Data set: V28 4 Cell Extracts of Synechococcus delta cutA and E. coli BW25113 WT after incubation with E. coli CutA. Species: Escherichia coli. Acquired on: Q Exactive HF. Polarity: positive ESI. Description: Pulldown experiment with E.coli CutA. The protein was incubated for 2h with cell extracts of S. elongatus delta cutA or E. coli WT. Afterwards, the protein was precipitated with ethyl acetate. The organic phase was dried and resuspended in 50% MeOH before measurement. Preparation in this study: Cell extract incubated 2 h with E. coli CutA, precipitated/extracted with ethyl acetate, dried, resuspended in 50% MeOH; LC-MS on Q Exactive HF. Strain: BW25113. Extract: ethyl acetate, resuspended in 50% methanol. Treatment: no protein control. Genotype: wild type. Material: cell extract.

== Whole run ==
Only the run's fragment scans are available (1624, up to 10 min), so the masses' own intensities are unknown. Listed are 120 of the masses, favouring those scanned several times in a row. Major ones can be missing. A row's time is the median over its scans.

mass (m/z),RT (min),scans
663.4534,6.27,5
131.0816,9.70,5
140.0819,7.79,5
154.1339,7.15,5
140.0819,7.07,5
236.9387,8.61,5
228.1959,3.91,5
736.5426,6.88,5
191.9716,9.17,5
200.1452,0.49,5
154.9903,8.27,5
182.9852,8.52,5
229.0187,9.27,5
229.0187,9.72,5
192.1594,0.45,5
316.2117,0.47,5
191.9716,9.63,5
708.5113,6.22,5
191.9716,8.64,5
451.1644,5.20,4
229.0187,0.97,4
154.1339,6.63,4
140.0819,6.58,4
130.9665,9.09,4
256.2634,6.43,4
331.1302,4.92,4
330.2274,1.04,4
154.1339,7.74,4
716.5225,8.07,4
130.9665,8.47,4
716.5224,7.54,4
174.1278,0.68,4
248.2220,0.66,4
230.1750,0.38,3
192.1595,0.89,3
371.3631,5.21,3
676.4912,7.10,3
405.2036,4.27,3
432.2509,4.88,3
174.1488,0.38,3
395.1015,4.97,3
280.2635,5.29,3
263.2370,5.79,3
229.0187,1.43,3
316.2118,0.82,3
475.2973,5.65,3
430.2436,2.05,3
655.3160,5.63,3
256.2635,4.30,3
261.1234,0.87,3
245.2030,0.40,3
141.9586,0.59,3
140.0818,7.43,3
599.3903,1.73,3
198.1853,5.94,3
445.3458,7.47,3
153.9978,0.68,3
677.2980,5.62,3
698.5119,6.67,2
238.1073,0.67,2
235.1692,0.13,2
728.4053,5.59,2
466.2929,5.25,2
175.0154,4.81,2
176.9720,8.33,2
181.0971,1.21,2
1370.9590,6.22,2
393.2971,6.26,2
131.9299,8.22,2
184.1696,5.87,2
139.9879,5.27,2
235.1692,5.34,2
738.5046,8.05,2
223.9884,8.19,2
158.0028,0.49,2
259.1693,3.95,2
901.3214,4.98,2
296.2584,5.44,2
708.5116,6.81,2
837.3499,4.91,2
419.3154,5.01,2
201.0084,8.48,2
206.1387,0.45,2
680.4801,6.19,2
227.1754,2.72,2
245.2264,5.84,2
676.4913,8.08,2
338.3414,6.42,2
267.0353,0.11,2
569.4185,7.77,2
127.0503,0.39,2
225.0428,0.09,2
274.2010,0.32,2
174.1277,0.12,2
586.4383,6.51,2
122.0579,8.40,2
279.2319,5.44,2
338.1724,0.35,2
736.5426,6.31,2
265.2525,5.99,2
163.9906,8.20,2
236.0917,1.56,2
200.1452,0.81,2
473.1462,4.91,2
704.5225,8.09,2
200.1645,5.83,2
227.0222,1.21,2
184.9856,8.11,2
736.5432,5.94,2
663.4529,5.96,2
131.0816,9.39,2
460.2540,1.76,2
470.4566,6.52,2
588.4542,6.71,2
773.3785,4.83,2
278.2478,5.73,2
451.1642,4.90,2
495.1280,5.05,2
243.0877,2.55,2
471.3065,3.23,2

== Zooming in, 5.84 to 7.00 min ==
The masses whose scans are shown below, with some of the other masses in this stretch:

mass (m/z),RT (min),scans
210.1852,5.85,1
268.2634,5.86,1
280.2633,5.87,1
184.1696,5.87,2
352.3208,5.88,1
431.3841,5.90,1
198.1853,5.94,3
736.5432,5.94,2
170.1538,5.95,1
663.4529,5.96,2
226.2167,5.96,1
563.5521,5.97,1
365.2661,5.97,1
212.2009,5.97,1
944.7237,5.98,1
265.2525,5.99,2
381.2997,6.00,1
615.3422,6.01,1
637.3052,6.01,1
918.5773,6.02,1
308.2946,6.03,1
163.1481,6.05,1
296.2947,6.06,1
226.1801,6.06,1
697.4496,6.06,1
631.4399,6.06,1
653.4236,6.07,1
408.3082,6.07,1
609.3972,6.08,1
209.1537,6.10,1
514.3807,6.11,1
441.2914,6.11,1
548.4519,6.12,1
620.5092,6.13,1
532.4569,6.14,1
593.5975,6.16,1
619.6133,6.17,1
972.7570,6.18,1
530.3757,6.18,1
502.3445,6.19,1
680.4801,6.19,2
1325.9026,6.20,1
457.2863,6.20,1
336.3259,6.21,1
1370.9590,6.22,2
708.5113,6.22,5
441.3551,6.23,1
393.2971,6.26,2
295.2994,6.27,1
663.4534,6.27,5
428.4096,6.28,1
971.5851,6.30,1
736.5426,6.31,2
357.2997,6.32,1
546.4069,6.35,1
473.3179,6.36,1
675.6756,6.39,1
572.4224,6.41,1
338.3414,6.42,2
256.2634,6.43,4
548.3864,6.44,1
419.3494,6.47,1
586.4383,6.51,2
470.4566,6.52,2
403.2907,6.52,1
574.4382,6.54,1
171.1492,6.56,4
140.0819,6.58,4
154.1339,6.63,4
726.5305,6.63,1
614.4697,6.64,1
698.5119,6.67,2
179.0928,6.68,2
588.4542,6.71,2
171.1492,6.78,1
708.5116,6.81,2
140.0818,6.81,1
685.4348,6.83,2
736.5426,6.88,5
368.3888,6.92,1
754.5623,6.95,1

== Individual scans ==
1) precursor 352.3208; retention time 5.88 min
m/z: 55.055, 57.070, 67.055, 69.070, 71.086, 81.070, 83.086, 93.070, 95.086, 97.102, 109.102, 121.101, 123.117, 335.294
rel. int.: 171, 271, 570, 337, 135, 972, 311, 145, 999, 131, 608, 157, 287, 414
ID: Tentatively the lipid FA 22:3 (C22H38O2, [M+NH4]+). Estimated probability 0.50.
Assigned peaks: 55.055: C4H7+; 57.070: C4H9+; 67.055: C5H7+; 69.070: C5H9+; 71.086: C5H11+; 81.070: C6H9+; 83.086: C6H11+; 93.070: C7H9+; 95.086: C7H11+; 97.102: C7H13+; 109.102: C8H13+; 121.101: C9H13+; 123.117: C9H15+; 335.294: C22H39O2+ (NH3 lost)

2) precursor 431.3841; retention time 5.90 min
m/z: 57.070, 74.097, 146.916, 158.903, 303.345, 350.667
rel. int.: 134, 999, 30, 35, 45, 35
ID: Tentative composition C24H51N2O4+. Estimated probability 0.69.
Assigned peaks: 57.070: C4H9+; 74.097: C4H12N+

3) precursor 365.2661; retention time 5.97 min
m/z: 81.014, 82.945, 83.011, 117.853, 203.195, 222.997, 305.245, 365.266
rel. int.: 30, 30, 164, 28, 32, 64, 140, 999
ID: The ion is C20H38NaO4+. A better scan would help confirm this.

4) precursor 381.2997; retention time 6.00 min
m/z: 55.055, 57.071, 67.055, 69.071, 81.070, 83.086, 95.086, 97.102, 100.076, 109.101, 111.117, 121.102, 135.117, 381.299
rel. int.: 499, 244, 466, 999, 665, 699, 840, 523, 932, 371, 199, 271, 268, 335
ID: Tentative composition C23H41O4+.
Assigned peaks: 55.055: C4H7+; 57.071: C4H9+; 67.055: C5H7+; 69.071: C5H9+; 81.070: C6H9+; 83.086: C6H11+; 95.086: C7H11+; 97.102: C7H13+; 109.101: C8H13+; 111.117: C8H15+; 121.102: C9H13+; 135.117: C10H15+; 381.299: C23H41O4+ (precursor)

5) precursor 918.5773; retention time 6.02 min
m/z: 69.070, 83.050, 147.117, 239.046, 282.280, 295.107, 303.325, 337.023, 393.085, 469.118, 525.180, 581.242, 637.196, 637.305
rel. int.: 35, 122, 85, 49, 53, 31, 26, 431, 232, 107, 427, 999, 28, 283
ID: Small ions: 147.117 C11H15+, 83.050 C5H7O+.

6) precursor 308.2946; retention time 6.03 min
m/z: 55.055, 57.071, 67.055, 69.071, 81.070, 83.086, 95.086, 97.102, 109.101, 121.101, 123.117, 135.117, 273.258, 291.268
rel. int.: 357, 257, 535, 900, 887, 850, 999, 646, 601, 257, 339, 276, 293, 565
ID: Tentatively the lipid FA 20:2 amide (C20H37NO, [M+H]+). Estimated probability 0.59.
Assigned peaks: 55.055: C4H7+; 57.071: C4H9+; 67.055: C5H7+; 69.071: C5H9+; 81.070: C6H9+; 83.086: C6H11+; 95.086: C7H11+; 97.102: C7H13+; 109.101: C8H13+ (C12H25NO lost); 121.101: C9H13+ (C11H25NO lost); 123.117: C9H15+ (C11H23NO lost); 135.117: C10H15+ (C10H23NO lost); 273.258: C20H33+ (H2O + NH3 lost); 291.268: C20H35O+ (NH3 lost)

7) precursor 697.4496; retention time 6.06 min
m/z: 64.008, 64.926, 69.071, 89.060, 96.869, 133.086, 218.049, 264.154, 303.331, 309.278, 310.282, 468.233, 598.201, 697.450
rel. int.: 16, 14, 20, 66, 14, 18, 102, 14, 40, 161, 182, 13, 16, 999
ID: Small ions: 133.086 C6H13O3+, 89.060 C4H9O2+. Possible markers: 89.060 (polyethylene glycol unit).

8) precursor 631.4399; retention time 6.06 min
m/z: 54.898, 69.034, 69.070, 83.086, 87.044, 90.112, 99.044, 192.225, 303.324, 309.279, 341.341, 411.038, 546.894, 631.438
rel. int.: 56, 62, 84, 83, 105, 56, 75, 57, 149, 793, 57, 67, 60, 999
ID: Small ions: 99.044 C5H7O2+, 87.044 C4H7O2+, 83.086 C6H11+, 69.070 C5H9+.

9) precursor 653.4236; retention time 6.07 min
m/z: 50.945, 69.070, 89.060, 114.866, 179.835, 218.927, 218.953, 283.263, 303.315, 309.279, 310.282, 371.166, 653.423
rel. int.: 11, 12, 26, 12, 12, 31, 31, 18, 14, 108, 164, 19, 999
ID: Small ions: 89.060 C4H9O2+, 69.070 C5H9+. Possible markers: 89.060 (polyethylene glycol unit).

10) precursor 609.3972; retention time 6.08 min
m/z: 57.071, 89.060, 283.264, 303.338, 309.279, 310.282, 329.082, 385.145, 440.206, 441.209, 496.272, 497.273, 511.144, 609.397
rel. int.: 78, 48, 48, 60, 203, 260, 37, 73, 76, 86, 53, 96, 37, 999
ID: Small ions: 89.060 C4H9O2+. Possible markers: 89.060 (polyethylene glycol unit).

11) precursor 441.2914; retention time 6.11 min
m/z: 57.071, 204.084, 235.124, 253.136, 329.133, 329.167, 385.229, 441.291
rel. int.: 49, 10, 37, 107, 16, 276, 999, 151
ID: Losses from the precursor: C4H8 to 385.229. Ranked ion formulas (unconfirmed): C28H42O2P+, score 0.13.

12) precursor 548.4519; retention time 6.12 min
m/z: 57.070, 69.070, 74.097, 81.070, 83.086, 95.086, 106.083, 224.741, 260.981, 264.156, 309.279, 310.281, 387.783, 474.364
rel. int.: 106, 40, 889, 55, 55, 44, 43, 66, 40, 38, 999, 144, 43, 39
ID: Ranked ion formulas (unconfirmed): C30H62NO7+, score 0.58. Assuming C30H62NO7+: assigned ions: 95.086 C7H11+, 83.086 C6H11+, 81.070 C6H9+, 69.070 C5H9+, 57.070 C4H9+.

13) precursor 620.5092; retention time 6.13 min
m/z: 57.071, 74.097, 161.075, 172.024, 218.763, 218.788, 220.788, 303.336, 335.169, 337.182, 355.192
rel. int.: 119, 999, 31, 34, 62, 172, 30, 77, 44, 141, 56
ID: Small ions: 74.097 C4H12N+. Ranked ion formulas (unconfirmed): C34H70NO8+, score 0.28.

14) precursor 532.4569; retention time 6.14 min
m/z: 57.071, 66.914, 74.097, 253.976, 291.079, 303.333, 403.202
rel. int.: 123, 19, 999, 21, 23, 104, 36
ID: Small ions: 74.097 C4H12N+. Ranked ion formulas (unconfirmed): C30H62NO6+, score 0.64.

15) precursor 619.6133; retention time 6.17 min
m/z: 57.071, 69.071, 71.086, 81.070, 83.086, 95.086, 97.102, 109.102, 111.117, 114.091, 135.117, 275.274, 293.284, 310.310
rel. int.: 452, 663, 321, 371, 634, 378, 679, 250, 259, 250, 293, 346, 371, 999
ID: The ion is C40H79N2O2+. Estimated probability 0.95.
Assigned peaks: 57.071: C4H9+; 69.071: C5H9+; 71.086: C5H11+; 81.070: C6H9+; 83.086: C6H11+; 95.086: C7H11+; 97.102: C7H13+; 109.102: C8H13+; 111.117: C8H15+; 114.091: C6H12NO+; 135.117: C10H15+; 275.274: C20H35+; 293.284: C20H37O+

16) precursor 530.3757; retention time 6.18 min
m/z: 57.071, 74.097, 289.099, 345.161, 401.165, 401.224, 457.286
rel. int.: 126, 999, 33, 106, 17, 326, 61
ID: Small ions: 74.097 C4H12N+. Ranked ion formulas (unconfirmed): C32H53NO3P+, score 0.23.

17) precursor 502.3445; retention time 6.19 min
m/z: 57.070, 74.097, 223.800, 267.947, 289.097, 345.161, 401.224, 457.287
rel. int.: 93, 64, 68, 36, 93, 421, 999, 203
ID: Losses from the precursor: C2H7N to 457.287. Small ions: 74.097 C4H12N+, 57.070 C4H9+. Ranked ion formulas (unconfirmed): C30H49NO3P+, score 0.25.

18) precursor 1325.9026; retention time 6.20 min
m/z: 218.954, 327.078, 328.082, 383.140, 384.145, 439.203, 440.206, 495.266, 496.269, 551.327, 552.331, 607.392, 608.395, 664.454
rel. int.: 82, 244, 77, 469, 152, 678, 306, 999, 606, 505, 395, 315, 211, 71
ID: Tentative composition C84H127O8P2+. Another ion of the same compound would help confirm this.

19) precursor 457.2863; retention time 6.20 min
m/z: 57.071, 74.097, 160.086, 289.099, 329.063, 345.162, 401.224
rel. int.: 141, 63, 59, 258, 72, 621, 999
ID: C28H42O3P+; most likely C28H41O3P as [M+H]+. No structure assigned. Estimated probability 0.70.
Structure candidates for C28H41O3P [M+H]+, most likely first: CC(C)(C)c1cc(C(C)(C)C)c2op(O)oc3c(C(C)(C)C)cc(C(C)(C)C)cc3c2c1: 0.27; not listed: 0.73
Assigned peaks: 57.071: C4H9+; 289.099: C16H18O3P+ (C12H24 lost); 345.162: C20H26O3P+ (C8H16 lost); 401.224: C24H34O3P+ (C4H8 lost)

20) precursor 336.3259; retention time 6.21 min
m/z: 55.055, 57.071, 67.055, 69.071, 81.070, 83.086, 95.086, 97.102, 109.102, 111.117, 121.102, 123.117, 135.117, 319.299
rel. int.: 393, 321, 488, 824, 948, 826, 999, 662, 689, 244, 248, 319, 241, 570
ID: Tentatively the lipid FA 22:2 amide (C22H41NO, [M+H]+). Estimated probability 0.61.
Assigned peaks: 55.055: C4H7+; 57.071: C4H9+; 67.055: C5H7+; 69.071: C5H9+; 81.070: C6H9+; 83.086: C6H11+; 95.086: C7H11+; 97.102: C7H13+; 109.102: C8H13+; 111.117: C8H15+; 121.102: C9H13+; 123.117: C9H15+; 135.117: C10H15+; 319.299: C22H39O+ (NH3 lost)

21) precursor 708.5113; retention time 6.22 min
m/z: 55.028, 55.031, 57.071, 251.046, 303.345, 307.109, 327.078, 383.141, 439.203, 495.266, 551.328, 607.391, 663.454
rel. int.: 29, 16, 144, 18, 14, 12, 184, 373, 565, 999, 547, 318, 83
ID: Ranked ion formulas (unconfirmed): C44H71NO4P+, score 0.23.

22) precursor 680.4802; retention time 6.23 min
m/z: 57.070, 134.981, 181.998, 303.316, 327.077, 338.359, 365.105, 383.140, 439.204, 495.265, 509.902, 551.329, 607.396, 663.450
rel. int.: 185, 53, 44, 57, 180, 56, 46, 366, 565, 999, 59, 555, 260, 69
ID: Likely Tris(2,4-di-tert-butylphenyl)phosphate, CC(C)(C)c1ccc(OP(=O)(Oc2ccc(C(C)(C)C)cc2C(C)(C)C)Oc2ccc(C(C)(C)C)cc2C(C)(C)C)c(C(C)(C)C)c1 (C42H63O4P, [M+NH4]+). Estimated probability 0.83. Likely class: Organic phosphoric acids and derivatives.
Structure candidates for C42H63O4P [M+NH4]+, most likely first: Tris(2,4-di-tert-butylphenyl)phosphate, CC(C)(C)c1ccc(OP(=O)(Oc2ccc(C(C)(C)C)cc2C(C)(C)C)Oc2ccc(C(C)(C)C)cc2C(C)(C)C)c(C(C)(C)C)c1: 0.83; not listed: 0.17
Assigned peaks: 57.070: C4H9+ (*C(C)(C)C); 439.204: C26H32O4P+; 495.265: C30H40O4P+ (C12H27N lost); 551.329: C34H48O4P+ (C8H19N lost)

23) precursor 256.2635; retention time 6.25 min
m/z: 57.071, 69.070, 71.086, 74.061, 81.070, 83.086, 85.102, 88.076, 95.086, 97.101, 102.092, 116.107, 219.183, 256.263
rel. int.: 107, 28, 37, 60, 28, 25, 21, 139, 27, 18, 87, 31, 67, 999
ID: Likely Palmitamide, CCCCCCCCCCCCCCCC(N)=O or a close isomer (C16H33NO, [M+H]+). Estimated probability 0.86. Likely class: Fatty Acyls.
Assigned peaks: 57.071: C4H9+ (C12H25NO lost); 69.070: C5H9+ (C11H25NO lost); 71.086: C5H11+ (C11H23NO lost); 74.061: C3H8NO+ (C13H26 lost); 81.070: C6H9+; 83.086: C6H11+ (C10H23NO lost); 85.102: C6H13+ (C10H21NO lost); 88.076: C4H10NO+ (C12H24 lost); 95.086: C7H11+; 97.101: C7H13+ (C9H21NO lost); 102.092: C5H12NO+ (C11H22 lost); 116.107: C6H14NO+ (C10H20 lost); 256.263: C16H34NO+ (precursor)

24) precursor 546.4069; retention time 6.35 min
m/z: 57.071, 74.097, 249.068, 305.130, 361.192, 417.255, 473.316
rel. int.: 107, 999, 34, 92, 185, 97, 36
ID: Small ions: 74.097 C4H12N+. Ranked ion formulas (unconfirmed): C33H57NO3P+, score 0.20.

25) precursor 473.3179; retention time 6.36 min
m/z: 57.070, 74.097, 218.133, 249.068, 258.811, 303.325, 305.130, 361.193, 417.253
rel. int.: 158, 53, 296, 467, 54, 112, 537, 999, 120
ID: C29H46O3P+; most likely C29H45O3P as [M+H]+. No structure assigned. Estimated probability 0.89.
Structure candidates for C29H45O3P [M+H]+, most likely first: CC(C)(C)c1ccc(OP(C)(=O)Oc2ccc(C(C)(C)C)cc2C(C)(C)C)c(C(C)(C)C)c1: 0.25; bis(2,4-ditert-butylphenyl) methyl phosphite, COP(Oc1ccc(C(C)(C)C)cc1C(C)(C)C)Oc1ccc(C(C)(C)C)cc1C(C)(C)C: 0.14; Cc1cc(C(C)(C)C)c(OP(O)Oc2ccc(C(C)(C)C)cc2C(C)(C)C)c(C(C)(C)C)c1: 0.11; not listed: 0.50
Assigned peaks: 57.070: C4H9+; 249.068: C13H14O3P+; 305.130: C17H22O3P+ (C12H24 lost); 361.193: C21H30O3P+ (C8H16 lost)

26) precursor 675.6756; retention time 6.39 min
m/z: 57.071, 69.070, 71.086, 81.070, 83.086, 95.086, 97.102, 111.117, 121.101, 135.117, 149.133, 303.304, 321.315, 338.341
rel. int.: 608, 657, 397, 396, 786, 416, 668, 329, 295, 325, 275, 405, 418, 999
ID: The ion is C44H87N2O2+. Estimated probability 0.99. Likely class: Fatty Acyls.
Assigned peaks: 57.071: C4H9+; 69.070: C5H9+; 71.086: C5H11+; 81.070: C6H9+; 83.086: C6H11+; 95.086: C7H11+; 97.102: C7H13+; 111.117: C8H15+; 121.101: C9H13+; 135.117: C10H15+; 149.133: C11H17+

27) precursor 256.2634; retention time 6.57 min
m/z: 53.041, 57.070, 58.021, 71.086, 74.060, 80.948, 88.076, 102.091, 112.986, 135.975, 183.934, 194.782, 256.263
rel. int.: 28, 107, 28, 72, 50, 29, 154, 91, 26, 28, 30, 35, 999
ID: Likely Palmitamide, CCCCCCCCCCCCCCCC(N)=O or a close isomer (C16H33NO, [M+H]+). Estimated probability 0.81.
Structure candidates for C16H33NO [M+H]+, most likely first: Palmitamide, CCCCCCCCCCCCCCCC(N)=O: 0.43; not listed: 0.57
Assigned peaks: 57.070: C4H9+ (C12H25NO lost); 71.086: C5H11+ (C11H23NO lost); 74.060: C3H8NO+ (C13H26 lost); 88.076: C4H10NO+ (C12H24 lost); 102.091: C5H12NO+ (C11H22 lost); 256.263: C16H34NO+ (precursor)

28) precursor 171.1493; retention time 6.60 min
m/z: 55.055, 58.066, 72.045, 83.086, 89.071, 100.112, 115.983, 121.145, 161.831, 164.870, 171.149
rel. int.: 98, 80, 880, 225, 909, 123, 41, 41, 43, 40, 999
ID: C9H19N2O+; most likely C9H18N2O as [M+H]+. No structure assigned. Estimated probability 0.89.
Structure candidates for C9H18N2O [M+H]+, most likely first: 3-Cyclohexyl-1,1-dimethylurea, CN(C)C(=O)NC1CCCCC1: 0.28; not listed: 0.72
Assigned peaks: 55.055: C4H7+ (C5H12N2O lost); 58.066: C3H8N+ (C6H11NO lost); 72.045: C3H6NO+ (C6H13N lost); 83.086: C6H11+ (C3H8N2O lost); 89.071: C3H9N2O+ (C6H10 lost); 100.112: C6H14N+ (C3H5NO lost); 171.149: C9H19N2O+ (precursor)

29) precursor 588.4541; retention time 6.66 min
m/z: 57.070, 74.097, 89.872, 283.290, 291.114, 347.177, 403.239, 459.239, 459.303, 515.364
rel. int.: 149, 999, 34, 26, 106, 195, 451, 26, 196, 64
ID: Small ions: 74.097 C4H12N+, 57.070 C4H9+.

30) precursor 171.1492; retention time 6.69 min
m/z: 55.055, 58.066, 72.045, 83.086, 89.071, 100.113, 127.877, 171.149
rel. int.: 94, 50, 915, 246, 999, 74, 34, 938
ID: C9H19N2O+; most likely C9H18N2O as [M+H]+. No structure assigned. Estimated probability 0.90.
Structure candidates for C9H18N2O [M+H]+, most likely first: 3-Cyclohexyl-1,1-dimethylurea, CN(C)C(=O)NC1CCCCC1: 0.28; not listed: 0.72
Assigned peaks: 55.055: C4H7+ (C5H12N2O lost); 58.066: C3H8N+ (C6H11NO lost); 72.045: C3H6NO+ (C6H13N lost); 83.086: C6H11+ (C3H8N2O lost); 89.071: C3H9N2O+ (C6H10 lost); 100.113: C6H14N+ (C3H5NO lost); 171.149: C9H19N2O+ (precursor)

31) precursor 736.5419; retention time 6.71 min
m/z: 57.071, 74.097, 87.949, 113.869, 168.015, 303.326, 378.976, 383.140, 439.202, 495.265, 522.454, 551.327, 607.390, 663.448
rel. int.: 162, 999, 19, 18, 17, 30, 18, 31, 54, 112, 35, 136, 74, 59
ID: Small ions: 74.097 C4H12N+. Ranked ion formulas (unconfirmed): C39H80NO7P2+, score 0.11.

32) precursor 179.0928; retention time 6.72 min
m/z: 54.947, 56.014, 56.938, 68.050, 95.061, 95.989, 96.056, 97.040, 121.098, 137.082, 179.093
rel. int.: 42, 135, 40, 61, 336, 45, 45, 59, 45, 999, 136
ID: C8H11N4O+; most likely C8H10N4O as [M+H]+. No structure assigned. Estimated probability 0.89.
Assigned peaks: 56.014: C2H2NO+ (C6H9N3 lost); 68.050: C4H6N+ (C4H5N3O lost); 95.061: C5H7N2+ (C3H4N2O lost); 96.056: C4H6N3+ (C4H5NO lost); 97.040: C4H5N2O+ (C4H6N2 lost); 137.082: C6H9N4+ (C2H2O lost); 179.093: C8H11N4O+ (precursor)

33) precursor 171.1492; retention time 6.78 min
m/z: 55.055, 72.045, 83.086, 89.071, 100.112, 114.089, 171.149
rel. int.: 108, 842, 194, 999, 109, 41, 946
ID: C9H19N2O+; most likely C9H18N2O as [M+H]+. No structure assigned. Estimated probability 0.90.
Structure candidates for C9H18N2O [M+H]+, most likely first: 3-Cyclohexyl-1,1-dimethylurea, CN(C)C(=O)NC1CCCCC1: 0.28; not listed: 0.72
Assigned peaks: 55.055: C4H7+ (C5H12N2O lost); 72.045: C3H6NO+ (C6H13N lost); 83.086: C6H11+ (C3H8N2O lost); 89.071: C3H9N2O+ (C6H10 lost); 100.112: C6H14N+ (C3H5NO lost); 171.149: C9H19N2O+ (precursor)

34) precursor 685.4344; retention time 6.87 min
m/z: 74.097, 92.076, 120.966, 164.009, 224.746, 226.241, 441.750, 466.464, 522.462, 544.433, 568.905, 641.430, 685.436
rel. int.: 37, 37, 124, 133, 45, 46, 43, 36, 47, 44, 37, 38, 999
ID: The ion is C42H63NaO4P+. Another ion of the same compound would help confirm this.

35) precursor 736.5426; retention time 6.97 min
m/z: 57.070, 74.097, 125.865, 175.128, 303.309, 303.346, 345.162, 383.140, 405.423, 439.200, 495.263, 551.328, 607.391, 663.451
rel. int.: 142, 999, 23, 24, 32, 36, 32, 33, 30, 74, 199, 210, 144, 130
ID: Small ions: 74.097 C4H12N+. Ranked ion formulas (unconfirmed): C39H80NO7P2+, score 0.08.

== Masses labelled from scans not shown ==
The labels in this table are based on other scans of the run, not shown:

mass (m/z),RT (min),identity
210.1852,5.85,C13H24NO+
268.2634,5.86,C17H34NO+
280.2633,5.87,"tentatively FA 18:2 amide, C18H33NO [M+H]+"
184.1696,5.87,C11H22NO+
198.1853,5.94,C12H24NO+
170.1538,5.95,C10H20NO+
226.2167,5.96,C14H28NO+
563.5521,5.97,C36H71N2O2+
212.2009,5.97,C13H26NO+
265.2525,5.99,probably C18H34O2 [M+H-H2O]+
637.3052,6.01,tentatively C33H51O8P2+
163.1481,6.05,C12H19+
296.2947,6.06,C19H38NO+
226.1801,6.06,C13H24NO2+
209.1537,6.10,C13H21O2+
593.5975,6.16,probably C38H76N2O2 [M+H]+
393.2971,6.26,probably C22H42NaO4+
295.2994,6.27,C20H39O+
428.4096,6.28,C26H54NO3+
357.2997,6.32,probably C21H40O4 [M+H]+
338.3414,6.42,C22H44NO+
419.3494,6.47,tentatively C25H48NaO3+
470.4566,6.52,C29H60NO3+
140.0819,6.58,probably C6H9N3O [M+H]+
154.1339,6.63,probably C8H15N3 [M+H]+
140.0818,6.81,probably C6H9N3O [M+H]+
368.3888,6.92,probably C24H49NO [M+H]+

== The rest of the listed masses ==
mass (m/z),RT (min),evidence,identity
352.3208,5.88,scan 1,"tentatively FA 22:3, C22H38O2 [M+NH4]+"
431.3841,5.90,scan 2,tentatively C24H51N2O4+
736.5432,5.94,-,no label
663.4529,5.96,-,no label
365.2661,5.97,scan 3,probably C20H38NaO4+
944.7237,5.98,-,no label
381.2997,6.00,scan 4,tentatively C23H41O4+
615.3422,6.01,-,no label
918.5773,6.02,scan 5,no label
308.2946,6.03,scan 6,"tentatively FA 20:2 amide, C20H37NO [M+H]+"
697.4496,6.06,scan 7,no label
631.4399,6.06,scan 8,no label
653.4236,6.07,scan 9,no label
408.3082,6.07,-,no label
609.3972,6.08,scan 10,no label
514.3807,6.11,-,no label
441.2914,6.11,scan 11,no label
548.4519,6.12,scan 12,no label
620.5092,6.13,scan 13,no label
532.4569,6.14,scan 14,no label
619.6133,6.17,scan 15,C40H79N2O2+
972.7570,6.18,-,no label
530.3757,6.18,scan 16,no label
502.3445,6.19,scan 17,no label
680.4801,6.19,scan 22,"likely Tris(2,4-di-tert-butylphenyl)phosphate, C42H63O4P [M+NH4]+, usually a lab contaminant"
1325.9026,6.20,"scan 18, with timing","probably [2M+H]+ of the molecule that gives 680.4801 (likely Tris(2,4-di-tert-butylphenyl)phosphate), usually a lab contaminant"
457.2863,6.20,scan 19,probably C28H41O3P [M+H]+
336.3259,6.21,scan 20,"tentatively FA 22:2 amide, C22H41NO [M+H]+, usually a lab contaminant"
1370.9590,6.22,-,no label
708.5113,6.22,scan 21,no label
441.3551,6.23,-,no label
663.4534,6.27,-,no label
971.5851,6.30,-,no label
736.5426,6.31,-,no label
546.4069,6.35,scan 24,no label
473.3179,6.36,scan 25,probably C29H45O3P [M+H]+
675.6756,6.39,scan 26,C44H87N2O2+
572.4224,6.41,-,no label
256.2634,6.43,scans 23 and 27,"likely Palmitamide or an isomer, C16H33NO [M+H]+, usually a lab contaminant"
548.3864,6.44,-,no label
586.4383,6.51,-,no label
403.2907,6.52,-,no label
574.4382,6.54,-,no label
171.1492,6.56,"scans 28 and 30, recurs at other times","probably C9H18N2O [M+H]+ (perhaps background, or a peak's tail)"
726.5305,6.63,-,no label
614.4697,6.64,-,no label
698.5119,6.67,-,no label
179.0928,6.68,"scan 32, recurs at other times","probably C8H10N4O [M+H]+ (perhaps background, or a peak's tail)"
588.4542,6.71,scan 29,no label
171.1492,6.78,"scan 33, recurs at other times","probably C9H18N2O [M+H]+ (perhaps background, or a peak's tail)"
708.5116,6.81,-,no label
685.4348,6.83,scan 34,probably C42H63NaO4P+
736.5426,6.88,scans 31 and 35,no label
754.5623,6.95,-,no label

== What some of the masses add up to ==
- At 6.19 min, 2 masses probably come from one molecule, likely Tris(2,4-di-tert-butylphenyl)phosphate (C42H63O4P), usually a lab contaminant: 680.4801 [M+NH4]+ and 1325.9026 [2M+H]+.